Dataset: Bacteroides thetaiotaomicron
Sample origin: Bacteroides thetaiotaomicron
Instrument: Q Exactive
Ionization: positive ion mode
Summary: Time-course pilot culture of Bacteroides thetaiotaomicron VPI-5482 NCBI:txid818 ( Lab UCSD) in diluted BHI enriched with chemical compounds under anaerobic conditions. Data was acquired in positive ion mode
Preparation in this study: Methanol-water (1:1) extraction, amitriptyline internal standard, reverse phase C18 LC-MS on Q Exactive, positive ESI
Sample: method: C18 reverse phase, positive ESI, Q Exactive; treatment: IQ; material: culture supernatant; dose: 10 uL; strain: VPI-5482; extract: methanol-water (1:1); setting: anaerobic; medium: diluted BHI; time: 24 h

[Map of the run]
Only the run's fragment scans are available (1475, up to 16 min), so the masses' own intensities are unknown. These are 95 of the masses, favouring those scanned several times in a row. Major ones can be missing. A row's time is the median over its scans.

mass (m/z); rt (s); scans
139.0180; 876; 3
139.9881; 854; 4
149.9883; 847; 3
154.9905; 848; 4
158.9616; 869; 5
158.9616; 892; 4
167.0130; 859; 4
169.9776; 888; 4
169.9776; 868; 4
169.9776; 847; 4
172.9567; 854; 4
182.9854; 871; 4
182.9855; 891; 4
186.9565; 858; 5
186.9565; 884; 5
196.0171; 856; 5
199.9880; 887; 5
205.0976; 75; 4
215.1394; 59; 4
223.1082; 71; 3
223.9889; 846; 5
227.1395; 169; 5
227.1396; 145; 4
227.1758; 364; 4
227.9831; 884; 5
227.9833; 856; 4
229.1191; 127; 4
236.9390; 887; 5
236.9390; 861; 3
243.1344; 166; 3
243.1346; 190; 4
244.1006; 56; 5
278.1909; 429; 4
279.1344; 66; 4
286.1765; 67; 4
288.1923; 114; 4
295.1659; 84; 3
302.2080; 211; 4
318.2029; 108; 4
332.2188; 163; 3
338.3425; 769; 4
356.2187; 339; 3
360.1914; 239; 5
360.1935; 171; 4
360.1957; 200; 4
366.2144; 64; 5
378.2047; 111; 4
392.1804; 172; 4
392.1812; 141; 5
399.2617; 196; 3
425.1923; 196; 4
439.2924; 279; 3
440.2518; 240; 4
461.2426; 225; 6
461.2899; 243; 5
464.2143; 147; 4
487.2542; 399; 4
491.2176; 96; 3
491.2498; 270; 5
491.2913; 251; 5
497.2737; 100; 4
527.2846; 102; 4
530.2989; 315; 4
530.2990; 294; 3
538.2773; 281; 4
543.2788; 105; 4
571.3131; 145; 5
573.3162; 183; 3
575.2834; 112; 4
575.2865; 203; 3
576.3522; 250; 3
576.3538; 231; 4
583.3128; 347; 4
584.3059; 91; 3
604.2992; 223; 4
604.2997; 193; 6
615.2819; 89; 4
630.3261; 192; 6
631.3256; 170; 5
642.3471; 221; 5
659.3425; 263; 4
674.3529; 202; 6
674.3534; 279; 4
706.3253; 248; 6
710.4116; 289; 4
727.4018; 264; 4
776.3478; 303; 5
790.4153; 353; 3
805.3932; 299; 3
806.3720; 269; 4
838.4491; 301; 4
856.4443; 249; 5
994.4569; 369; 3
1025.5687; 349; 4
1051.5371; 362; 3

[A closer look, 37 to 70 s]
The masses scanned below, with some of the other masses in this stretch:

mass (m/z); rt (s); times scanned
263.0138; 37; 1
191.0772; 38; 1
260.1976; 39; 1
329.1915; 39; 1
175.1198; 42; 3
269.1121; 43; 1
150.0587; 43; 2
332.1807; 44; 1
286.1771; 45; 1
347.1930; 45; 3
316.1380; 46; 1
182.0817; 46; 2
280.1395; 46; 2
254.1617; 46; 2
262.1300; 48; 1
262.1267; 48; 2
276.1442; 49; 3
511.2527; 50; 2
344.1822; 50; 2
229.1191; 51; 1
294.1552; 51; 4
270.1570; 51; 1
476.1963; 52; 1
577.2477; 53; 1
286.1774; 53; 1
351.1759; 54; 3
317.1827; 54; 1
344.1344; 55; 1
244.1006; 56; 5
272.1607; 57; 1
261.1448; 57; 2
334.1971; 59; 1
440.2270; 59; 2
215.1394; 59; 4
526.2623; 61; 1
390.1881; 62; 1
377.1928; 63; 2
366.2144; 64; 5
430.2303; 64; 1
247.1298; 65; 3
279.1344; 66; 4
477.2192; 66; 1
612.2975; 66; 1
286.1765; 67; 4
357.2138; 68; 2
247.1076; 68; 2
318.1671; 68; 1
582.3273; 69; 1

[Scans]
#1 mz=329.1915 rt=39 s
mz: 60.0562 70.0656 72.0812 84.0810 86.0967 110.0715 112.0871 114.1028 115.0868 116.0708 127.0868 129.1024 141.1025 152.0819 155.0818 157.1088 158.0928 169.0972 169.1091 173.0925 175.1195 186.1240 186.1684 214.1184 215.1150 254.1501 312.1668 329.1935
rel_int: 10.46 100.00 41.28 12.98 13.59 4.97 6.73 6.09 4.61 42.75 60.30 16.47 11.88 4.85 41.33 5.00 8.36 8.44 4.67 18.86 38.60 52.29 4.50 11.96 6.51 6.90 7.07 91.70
Ion C13H25N6O4+, likely [M+H]+ of C13H24N6O4; structure open.
Fragment ions:
70.0656 = C4H8N+
72.0812 = C4H10N+
84.0810 = C5H10N+
86.0967 = C5H12N+
110.0715 = C5H8N3+
112.0871 = C5H10N3+
114.1028 = C5H12N3+
115.0868 = C5H11N2O+
116.0708 = C5H10NO2+
127.0868 = C6H11N2O+
129.1024 = C6H13N2O+
141.1025 = C7H13N2O+
152.0819 = C7H10N3O+
155.0818 = C7H11N2O2+
157.1088 = C6H13N4O+
158.0928 = C6H12N3O2+
169.0972 = C8H13N2O2+
169.1091 = C7H13N4O+
173.0925 = C7H13N2O3+
175.1195 = C6H15N4O2+
186.1240 = C8H16N3O2+
214.1184 = C9H16N3O3+
215.1150 = C8H15N4O3+
254.1501 = C12H20N3O3+ loss of CH5N3O
312.1668 = C13H22N5O4+ loss of NH3
329.1935 = C13H25N6O4+ precursor

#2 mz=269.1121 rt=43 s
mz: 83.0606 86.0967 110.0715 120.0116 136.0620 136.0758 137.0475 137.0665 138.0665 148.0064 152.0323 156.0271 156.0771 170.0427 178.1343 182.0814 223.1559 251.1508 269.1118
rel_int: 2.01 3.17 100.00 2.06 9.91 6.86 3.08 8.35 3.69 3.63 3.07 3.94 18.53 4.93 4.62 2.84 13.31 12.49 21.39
Composition C10H18N2NaO5+; not identified further. Another ion of the same compound would help confirm this.

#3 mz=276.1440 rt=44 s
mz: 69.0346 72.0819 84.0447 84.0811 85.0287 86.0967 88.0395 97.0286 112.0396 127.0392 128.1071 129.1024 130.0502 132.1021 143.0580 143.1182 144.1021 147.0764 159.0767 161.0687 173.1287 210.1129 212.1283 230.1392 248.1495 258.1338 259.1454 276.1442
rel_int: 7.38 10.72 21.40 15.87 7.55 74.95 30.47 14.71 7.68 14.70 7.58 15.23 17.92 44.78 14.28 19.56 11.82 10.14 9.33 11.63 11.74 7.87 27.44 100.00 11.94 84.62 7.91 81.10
Ion formula probably C11H19N5NaO2+. Another ion of the same compound would help confirm this.
Fragment ions:
72.0819 = C4H10N+
84.0447 = C4H6NO+
84.0811 = C5H10N+
85.0287 = C4H5O2+
86.0967 = C5H12N+
88.0395 = C3H6NO2+
97.0286 = C5H5O2+
112.0396 = C5H6NO2+
127.0392 = C7H6NNa+•
128.1071 = C7H14NO+
129.1024 = C6H13N2O+
130.0502 = C6H7N2Na+•
132.1021 = C6H14NO2+
143.0580 = C7H8N2Na+
143.1182 = C7H15N2O+
144.1021 = C7H14NO2+
161.0687 = C7H10N2NaO+
173.1287 = C8H17N2O2+
248.1495 = C10H19N5NaO+ loss of CO
258.1338 = C11H17N5NaO+ loss of H2O
276.1442 = C11H19N5NaO2+ precursor

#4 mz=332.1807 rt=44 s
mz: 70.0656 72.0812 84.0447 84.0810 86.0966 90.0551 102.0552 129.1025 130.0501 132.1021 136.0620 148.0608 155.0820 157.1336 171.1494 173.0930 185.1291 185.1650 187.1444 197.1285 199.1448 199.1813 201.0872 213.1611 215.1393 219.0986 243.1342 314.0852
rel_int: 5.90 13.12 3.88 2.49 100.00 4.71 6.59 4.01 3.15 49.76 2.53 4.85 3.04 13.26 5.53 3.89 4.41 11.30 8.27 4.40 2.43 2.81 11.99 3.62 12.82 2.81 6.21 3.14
Ion C14H26N3O6+, likely [M+H]+ of C14H25N3O6; structure open.
Chance of each structure for C14H25N3O6 [M+H]+:
Glu-Ala-Ile, CCC(C)C(NC(=O)C(C)NC(=O)C(N)CCC(=O)O)C(=O)O (6%)
Ala-Glu-Ile, CCC(C)C(NC(=O)C(CCC(=O)O)NC(=O)C(C)N)C(=O)O (5%)
something else (89%)
Fragment ions:
70.0656 = C4H8N+
72.0812 = C4H10N+
86.0966 = C5H12N+
90.0551 = C3H8NO2+
102.0552 = C4H8NO2+
129.1025 = C6H13N2O+
132.1021 = C6H14NO2+
148.0608 = C5H10NO4+
157.1336 = C8H17N2O+
171.1494 = C9H19N2O+
185.1291 = C9H17N2O2+
185.1650 = C10H21N2O+
187.1444 = C9H19N2O2+
197.1285 = C10H17N2O2+
201.0872 = C8H13N2O4+
215.1393 = C10H19N2O3+
243.1342 = C11H19N2O4+ loss of C3H7NO2

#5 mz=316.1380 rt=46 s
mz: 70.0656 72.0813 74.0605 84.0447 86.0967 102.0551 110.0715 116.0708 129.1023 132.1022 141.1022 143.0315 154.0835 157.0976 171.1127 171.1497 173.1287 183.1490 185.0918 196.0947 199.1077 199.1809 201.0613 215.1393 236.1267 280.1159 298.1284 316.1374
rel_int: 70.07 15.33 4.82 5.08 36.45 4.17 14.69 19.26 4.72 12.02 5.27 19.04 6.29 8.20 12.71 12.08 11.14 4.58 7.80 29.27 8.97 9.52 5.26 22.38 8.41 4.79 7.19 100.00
Likely CC(C)CC(NC(C=O)C(O)C(O)C(O)CO)C(=O)O or a close isomer (C12H23NO7, [M+Na]+). This scan alone may not settle the call.
Chance of each structure for C12H23NO7 [M+Na]+:
CC(C)CC(NC(C=O)C(O)C(O)C(O)CO)C(=O)O (14%)
something else (86%)
Fragment ions:
70.0656 = C4H8N+
72.0813 = C4H10N+
74.0605 = C3H8NO+
84.0447 = C4H6NO+
86.0967 = C5H12N+
102.0551 = C4H8NO2+
116.0708 = C5H10NO2+
132.1022 = C6H14NO2+
143.0315 = C4H8NaO4+
154.0835 = C6H13NNaO2+
196.0947 = C8H15NNaO3+
236.1267 = C11H19NNaO3+ loss of CH4O4
316.1374 = C12H23NNaO7+ precursor

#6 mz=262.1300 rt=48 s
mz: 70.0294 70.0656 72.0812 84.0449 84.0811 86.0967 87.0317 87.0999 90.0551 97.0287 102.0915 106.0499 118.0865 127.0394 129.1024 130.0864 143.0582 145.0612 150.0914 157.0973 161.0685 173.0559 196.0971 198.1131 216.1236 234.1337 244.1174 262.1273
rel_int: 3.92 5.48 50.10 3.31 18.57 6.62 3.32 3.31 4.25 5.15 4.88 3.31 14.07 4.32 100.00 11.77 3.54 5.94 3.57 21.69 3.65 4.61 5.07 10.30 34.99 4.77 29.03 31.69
Ion formula probably C11H20NO6+. Another ion of the same compound would help confirm this.

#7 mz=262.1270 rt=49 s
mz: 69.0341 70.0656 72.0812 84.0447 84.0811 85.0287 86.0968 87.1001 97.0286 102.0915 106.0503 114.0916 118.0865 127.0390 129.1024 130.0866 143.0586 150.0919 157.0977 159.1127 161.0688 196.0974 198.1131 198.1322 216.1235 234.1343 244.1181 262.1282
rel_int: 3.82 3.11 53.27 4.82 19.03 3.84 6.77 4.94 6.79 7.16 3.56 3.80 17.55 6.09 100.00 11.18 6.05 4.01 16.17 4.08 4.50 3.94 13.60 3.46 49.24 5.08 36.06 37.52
By mass alone: 157.0977 C7H13N2O2+, 130.0866 C6H12NO2+, 129.1024 C6H13N2O+, 127.0390 C6H7O3+, 118.0865 C5H12NO2+, 102.0915 C5H12NO+, 97.0286 C5H5O2+, 86.0968 C5H12N+, 84.0811 C5H10N+, 72.0812 C4H10N+. Possible markers: 84.0811 (lysine or pipecolate immonium). No formula scored well. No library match.

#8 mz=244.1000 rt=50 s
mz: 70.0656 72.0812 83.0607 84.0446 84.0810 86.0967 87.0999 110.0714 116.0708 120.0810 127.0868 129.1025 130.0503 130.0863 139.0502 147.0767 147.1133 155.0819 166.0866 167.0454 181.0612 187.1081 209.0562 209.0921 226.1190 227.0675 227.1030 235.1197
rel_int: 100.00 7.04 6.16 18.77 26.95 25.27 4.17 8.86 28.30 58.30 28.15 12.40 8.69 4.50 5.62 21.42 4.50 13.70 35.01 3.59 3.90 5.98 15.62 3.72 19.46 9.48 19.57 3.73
By mass alone: 147.0767 C5H11N2O3+, 130.0503 C5H8NO3+, 120.0810 C8H10N+, 116.0708 C5H10NO2+, 86.0967 C5H12N+, 84.0810 C5H10N+, 84.0446 C4H6NO+, 72.0812 C4H10N+, 70.0656 C4H8N+. Possible markers: 120.0810 (phenylalanine immonium), 86.0967 (leucine or isoleucine immonium), 84.0810 (lysine or pipecolate immonium). Ranked ion formulas (unconfirmed): C11H18NO3S+ 0.15. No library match.

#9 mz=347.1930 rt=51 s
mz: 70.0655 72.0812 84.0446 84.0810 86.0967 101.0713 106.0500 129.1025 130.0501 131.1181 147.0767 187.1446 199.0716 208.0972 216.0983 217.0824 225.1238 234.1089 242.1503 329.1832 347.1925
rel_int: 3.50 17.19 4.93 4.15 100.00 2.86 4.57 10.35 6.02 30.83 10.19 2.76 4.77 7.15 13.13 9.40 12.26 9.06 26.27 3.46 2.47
Tentatively Ile-Gln-Ser, CCC(C)C(N)C(=O)NC(CCC(N)=O)C(=O)NC(CO)C(=O)O or a related isomer (C14H26N4O6, [M+H]+). Likely class: Polypeptides.
Chance of each structure for C14H26N4O6 [M+H]+:
Ile-Gln-Ser, CCC(C)C(N)C(=O)NC(CCC(N)=O)C(=O)NC(CO)C(=O)O (20%)
Leu-Gln-Ser, CC(C)CC(N)C(=O)NC(CCC(N)=O)C(=O)NC(CO)C(=O)O (12%)
something else (68%)
Fragment ions:
72.0812 = C4H10N+
84.0446 = C4H6NO+
84.0810 = C5H10N+
86.0967 = C5H12N+
106.0500 = C3H8NO3+
129.1025 = C6H13N2O+
130.0501 = C5H8NO3+
131.1181 = C6H15N2O+
147.0767 = C5H11N2O3+
199.0716 = C8H11N2O4+
208.0972 = C11H14NO3+
216.0983 = C8H14N3O4+
217.0824 = C8H13N2O5+
225.1238 = C11H17N2O3+
234.1089 = C8H16N3O5+
242.1503 = C11H20N3O3+
347.1925 = C14H27N4O6+ precursor

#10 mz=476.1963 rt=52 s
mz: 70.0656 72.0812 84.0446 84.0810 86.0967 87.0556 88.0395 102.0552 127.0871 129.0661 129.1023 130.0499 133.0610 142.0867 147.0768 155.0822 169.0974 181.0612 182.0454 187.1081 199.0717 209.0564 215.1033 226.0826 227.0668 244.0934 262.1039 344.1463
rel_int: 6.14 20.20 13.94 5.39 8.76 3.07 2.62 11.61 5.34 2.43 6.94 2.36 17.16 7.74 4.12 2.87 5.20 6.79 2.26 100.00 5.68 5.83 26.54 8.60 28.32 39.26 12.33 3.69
By mass alone: 169.0974 C8H13N2O2+, 142.0867 C7H12NO2+, 129.1023 C6H13N2O+, 127.0871 C6H11N2O+, 102.0552 C4H8NO2+, 86.0967 C5H12N+, 84.0810 C5H10N+, 84.0446 C4H6NO+, 72.0812 C4H10N+, 70.0656 C4H8N+. No formula scored well. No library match.

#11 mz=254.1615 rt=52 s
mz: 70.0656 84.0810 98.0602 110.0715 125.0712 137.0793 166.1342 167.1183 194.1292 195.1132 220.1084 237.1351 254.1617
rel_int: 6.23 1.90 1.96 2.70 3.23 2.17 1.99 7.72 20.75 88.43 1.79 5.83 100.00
Tentatively Verpacamide A, NC(N)=NCCCC1NC(=O)C2CCCN2C1=O or a related isomer (C11H19N5O2, [M+H]+). Likely class: Carboxylic acids and derivatives.
Fragment ions:
70.0656 = C4H8N+
167.1183 = C9H15N2O+ loss of C2H5N3O
194.1292 = C10H16N3O+ loss of CH4N2O
195.1132 = C10H15N2O2+ loss of CH5N3
237.1351 = C11H17N4O2+ loss of NH3
254.1617 = C11H20N5O2+ precursor

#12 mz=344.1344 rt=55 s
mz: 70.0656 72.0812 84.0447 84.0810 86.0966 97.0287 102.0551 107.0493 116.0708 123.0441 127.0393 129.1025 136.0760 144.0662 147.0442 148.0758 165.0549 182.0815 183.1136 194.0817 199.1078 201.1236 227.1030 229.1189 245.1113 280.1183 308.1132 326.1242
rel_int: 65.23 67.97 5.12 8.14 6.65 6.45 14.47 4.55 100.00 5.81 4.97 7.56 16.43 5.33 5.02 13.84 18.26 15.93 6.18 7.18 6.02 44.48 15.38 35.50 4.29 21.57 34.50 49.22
Tentatively N-Fructosyl tyrosine, O=C(O)C(Cc1ccc(O)cc1)NCC1(O)OC(CO)C(O)C1O or a related isomer (C15H21NO8, [M+H]+). Likely class: Carboxylic acids and derivatives.
Chance of each structure for C15H21NO8 [M+H]+:
N-Fructosyl tyrosine, O=C(O)C(Cc1ccc(O)cc1)NCC1(O)OC(CO)C(O)C1O (13%)
N-(1-deoxy-fructopyranos-1-yl)-tyrosine betaine, O=C(O)C(Cc1ccc(O)cc1)NCC1(O)OCC(O)C(O)C1O (6%)
O=C(O)C(Cc1ccc(O)cc1)NC1(CO)OC(CO)C(O)C1O (5%)
O=C(O)C(Cc1ccc(O)cc1)NCC(=O)C(O)C(O)C(O)CO (3%)
something else (73%)
Fragment ions:
70.0656 = C4H8N+
72.0812 = C4H10N+
84.0447 = C4H6NO+
84.0810 = C5H10N+
86.0966 = C5H12N+
97.0287 = C5H5O2+
102.0551 = C4H8NO2+
107.0493 = C7H7O+
116.0708 = C5H10NO2+
123.0441 = C7H7O2+
127.0393 = C6H7O3+
136.0760 = C8H10NO+
144.0662 = C6H10NO3+
147.0442 = C9H7O2+
148.0758 = C9H10NO+
165.0549 = C9H9O3+
182.0815 = C9H12NO3+
194.0817 = C10H12NO3+
280.1183 = C14H18NO5+ loss of CH2O2 + H2O
308.1132 = C15H18NO6+ loss of 2 H2O
326.1242 = C15H20NO7+ loss of H2O

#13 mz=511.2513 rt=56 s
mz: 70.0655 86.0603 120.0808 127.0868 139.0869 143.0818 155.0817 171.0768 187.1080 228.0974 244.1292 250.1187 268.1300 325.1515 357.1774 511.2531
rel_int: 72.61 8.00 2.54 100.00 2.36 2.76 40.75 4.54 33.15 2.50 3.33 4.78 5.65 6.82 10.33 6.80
Tentatively CC(NC(=O)C1CCCN1C(=O)CNC(=O)C1CC(O)CN1C(=O)C1CCCN1C(=O)CN)C(=O)O or a related isomer (C22H34N6O8, [M+H]+).
Fragment ions:
70.0655 = C4H8N+
86.0603 = C4H8NO+
127.0868 = C6H11N2O+
155.0817 = C7H11N2O2+
171.0768 = C7H11N2O3+
187.1080 = C8H15N2O3+
250.1187 = C12H16N3O3+
268.1300 = C12H18N3O4+
325.1515 = C14H21N4O5+
357.1774 = C15H25N4O6+
511.2531 = C22H35N6O8+ precursor

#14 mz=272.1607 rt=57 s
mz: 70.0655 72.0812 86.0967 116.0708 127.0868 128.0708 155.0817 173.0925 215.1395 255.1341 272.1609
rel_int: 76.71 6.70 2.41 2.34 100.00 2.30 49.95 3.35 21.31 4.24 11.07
Tentatively Gly-Pro-Val, CC(C)C(NC(=O)C1CCCN1C(=O)CN)C(=O)O or a related isomer (C12H21N3O4, [M+H]+). Likely class: Polypeptides.
Fragment ions:
70.0655 = C4H8N+
72.0812 = C4H10N+
127.0868 = C6H11N2O+
155.0817 = C7H11N2O2+
215.1395 = C10H19N2O3+ loss of C2H3NO
255.1341 = C12H19N2O4+ loss of NH3
272.1609 = C12H22N3O4+ precursor

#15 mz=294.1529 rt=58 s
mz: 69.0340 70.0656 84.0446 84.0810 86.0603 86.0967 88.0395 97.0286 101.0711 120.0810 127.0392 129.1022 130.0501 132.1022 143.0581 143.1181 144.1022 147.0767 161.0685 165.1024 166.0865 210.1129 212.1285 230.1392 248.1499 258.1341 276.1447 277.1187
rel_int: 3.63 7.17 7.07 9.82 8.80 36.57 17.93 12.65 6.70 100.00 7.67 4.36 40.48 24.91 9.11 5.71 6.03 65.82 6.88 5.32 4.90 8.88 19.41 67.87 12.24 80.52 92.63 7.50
By mass alone: 165.1024 C9H13N2O+, 147.0767 C5H11N2O3+, 144.1022 C7H14NO2+, 143.1181 C7H15N2O+, 132.1022 C6H14NO2+, 120.0810 C8H10N+, 101.0711 C4H9N2O+, 97.0286 C5H5O2+, 88.0395 C3H6NO2+, 86.0967 C5H12N+, 86.0603 C4H8NO+, 84.0810 C5H10N+, 84.0446 C4H6NO+, 70.0656 C4H8N+. Possible markers: 120.0810 (phenylalanine immonium), 86.0967 (leucine or isoleucine immonium). No formula scored well. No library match.

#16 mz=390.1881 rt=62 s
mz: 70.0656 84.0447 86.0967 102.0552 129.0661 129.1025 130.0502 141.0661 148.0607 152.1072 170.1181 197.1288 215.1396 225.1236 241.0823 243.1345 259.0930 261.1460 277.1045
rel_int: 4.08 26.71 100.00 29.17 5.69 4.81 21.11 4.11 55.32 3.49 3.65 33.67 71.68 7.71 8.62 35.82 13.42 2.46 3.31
Tentatively Glu-Leu-Glu, CC(C)CC(NC(=O)C(N)CCC(=O)O)C(=O)NC(CCC(=O)O)C(=O)O or a related isomer (C16H27N3O8, [M+H]+). Likely class: Polypeptides.
Fragment ions:
70.0656 = C4H8N+
84.0447 = C4H6NO+
86.0967 = C5H12N+
102.0552 = C4H8NO2+
129.0661 = C5H9N2O2+
129.1025 = C6H13N2O+
130.0502 = C5H8NO3+
141.0661 = C6H9N2O2+
148.0607 = C5H10NO4+
197.1288 = C10H17N2O2+
215.1396 = C10H19N2O3+
225.1236 = C11H17N2O3+
241.0823 = C10H13N2O5+
243.1345 = C11H19N2O4+
259.0930 = C10H15N2O6+

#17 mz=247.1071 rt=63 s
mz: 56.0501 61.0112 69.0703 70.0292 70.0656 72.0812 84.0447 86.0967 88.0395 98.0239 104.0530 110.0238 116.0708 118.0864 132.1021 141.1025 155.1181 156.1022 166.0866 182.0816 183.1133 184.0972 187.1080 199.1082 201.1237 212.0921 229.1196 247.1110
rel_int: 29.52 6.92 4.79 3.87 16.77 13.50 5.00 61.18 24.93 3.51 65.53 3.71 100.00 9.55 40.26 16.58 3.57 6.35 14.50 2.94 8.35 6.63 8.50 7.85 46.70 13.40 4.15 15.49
By mass alone: 156.1022 C8H14NO2+, 141.1025 C7H13N2O+, 132.1021 C6H14NO2+, 118.0864 C5H12NO2+, 116.0708 C5H10NO2+, 88.0395 C3H6NO2+, 86.0967 C5H12N+, 72.0812 C4H10N+, 70.0656 C4H8N+, 56.0501 C3H6N+. Possible markers: 86.0967 (leucine or isoleucine immonium), 70.0656 (proline immonium). No formula scored well. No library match.

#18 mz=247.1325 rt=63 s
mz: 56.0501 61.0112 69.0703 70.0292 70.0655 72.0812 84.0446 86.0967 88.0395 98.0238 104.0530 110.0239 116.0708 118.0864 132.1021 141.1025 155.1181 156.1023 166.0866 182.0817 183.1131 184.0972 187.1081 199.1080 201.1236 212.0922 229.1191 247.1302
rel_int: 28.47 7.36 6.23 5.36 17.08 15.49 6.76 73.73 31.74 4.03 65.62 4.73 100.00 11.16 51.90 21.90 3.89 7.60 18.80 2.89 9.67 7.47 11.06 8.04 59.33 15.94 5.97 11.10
By mass alone: 141.1025 C7H13N2O+, 86.0967 C5H12N+, 84.0446 C4H6NO+, 72.0812 C4H10N+, 70.0655 C4H8N+, 70.0292 C3H4NO+, 69.0703 C5H9+, 56.0501 C3H6N+. Possible markers: 86.0967 (leucine or isoleucine immonium), 70.0655 (proline immonium). No formula scored well. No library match.

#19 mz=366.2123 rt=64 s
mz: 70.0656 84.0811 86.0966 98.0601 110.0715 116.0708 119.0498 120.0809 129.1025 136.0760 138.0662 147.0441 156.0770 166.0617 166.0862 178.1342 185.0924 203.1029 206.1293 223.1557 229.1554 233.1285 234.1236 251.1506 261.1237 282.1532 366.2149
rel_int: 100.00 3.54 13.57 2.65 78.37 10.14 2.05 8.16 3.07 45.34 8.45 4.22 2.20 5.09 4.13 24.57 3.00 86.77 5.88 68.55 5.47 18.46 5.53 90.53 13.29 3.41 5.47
Ion C17H28N5O4+, likely [M+H]+ of C17H27N5O4; structure open. Likely class: Carboxylic acids and derivatives.
Chance of each structure for C17H27N5O4 [M+H]+:
CCC(C)C(NC(=O)C(N)Cc1cnc[nH]1)C(=O)N1CCCC1C(=O)O (17%)
CC(C)CC(NC(=O)C(N)Cc1cnc[nH]1)C(=O)N1CCCC1C(=O)O (16%)
something else (67%)
Fragment ions:
70.0656 = C4H8N+
86.0966 = C5H12N+
110.0715 = C5H8N3+
116.0708 = C5H10NO2+
120.0809 = C8H10N+
136.0760 = C8H10NO+
138.0662 = C6H8N3O+
147.0441 = C9H7O2+
166.0617 = C7H8N3O2+
166.0862 = C9H12NO2+
178.1342 = C10H16N3+
203.1029 = C8H15N2O4+
206.1293 = C11H16N3O+
223.1557 = C11H19N4O+
229.1554 = C11H21N2O3+
233.1285 = C13H17N2O2+
234.1236 = C12H16N3O2+
251.1506 = C12H19N4O2+
261.1237 = C14H17N2O3+
366.2149 = C17H28N5O4+ precursor

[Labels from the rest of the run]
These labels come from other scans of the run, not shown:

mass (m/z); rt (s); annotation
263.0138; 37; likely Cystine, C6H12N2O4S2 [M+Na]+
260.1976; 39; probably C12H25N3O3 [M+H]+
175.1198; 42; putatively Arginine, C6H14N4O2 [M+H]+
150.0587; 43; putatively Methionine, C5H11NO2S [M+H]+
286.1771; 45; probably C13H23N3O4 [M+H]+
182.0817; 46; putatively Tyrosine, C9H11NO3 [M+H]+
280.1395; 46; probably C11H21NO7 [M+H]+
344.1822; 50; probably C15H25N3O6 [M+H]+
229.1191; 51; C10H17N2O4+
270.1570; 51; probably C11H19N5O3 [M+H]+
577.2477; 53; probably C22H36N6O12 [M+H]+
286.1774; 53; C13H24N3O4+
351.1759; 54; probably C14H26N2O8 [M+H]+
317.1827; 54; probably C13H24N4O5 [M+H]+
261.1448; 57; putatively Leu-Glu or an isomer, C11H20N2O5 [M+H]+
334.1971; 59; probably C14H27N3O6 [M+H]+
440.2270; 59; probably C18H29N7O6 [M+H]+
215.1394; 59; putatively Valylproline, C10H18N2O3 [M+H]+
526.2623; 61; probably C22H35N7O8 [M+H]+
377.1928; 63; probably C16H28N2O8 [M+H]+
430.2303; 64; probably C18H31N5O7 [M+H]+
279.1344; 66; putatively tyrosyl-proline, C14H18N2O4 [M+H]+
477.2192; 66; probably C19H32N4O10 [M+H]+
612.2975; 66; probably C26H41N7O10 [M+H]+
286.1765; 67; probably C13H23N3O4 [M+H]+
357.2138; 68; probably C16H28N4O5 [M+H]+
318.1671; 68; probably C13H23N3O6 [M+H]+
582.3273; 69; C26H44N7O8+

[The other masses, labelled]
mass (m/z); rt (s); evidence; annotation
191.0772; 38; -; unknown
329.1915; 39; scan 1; probably C13H24N6O4 [M+H]+
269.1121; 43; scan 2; probably C10H18N2NaO5+
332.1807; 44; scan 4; probably C14H25N3O6 [M+H]+
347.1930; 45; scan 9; tentatively Ile-Gln-Ser or an isomer, C14H26N4O6 [M+H]+
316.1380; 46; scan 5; likely CC(C)CC(NC(C=O)C(O)C(O)C(O)CO)C(=O)O or an isomer, C12H23NO7 [M+Na]+
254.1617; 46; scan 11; tentatively Verpacamide A or an isomer, C11H19N5O2 [M+H]+
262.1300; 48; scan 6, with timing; probably [M+H-H2O]+ of the molecule that gives 280.1395 (C11H21NO7)
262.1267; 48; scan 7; unknown
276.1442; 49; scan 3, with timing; probably [M+Na]+ of the molecule that gives 254.1617 (tentatively Verpacamide A or an isomer)
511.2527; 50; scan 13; tentatively CC(NC(=O)C1CCCN1C(=O)CNC(=O)C1CC(O)CN1C(=O)C1CCCN1C(=O)CN)C(=O)O or an isomer, C22H34N6O8 [M+H]+
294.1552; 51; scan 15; unknown
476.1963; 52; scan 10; unknown
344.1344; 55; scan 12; tentatively N-Fructosyl tyrosine or an isomer, C15H21NO8 [M+H]+
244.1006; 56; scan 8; unknown
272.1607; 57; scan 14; tentatively Gly-Pro-Val or an isomer, C12H21N3O4 [M+H]+
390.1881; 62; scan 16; tentatively Glu-Leu-Glu or an isomer, C16H27N3O8 [M+H]+
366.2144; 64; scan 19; probably C17H27N5O4 [M+H]+
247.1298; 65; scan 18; unknown
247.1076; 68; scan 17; unknown

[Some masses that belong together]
- At 46 s, 2 masses probably come from one molecule, C11H21NO7: 280.1395 [M+H]+ and 262.1300 [M+H-H2O]+.
- At 46 s, 2 masses probably come from one molecule, tentatively Verpacamide A or an isomer (C11H19N5O2): 254.1617 [M+H]+ and 276.1442 [M+Na]+.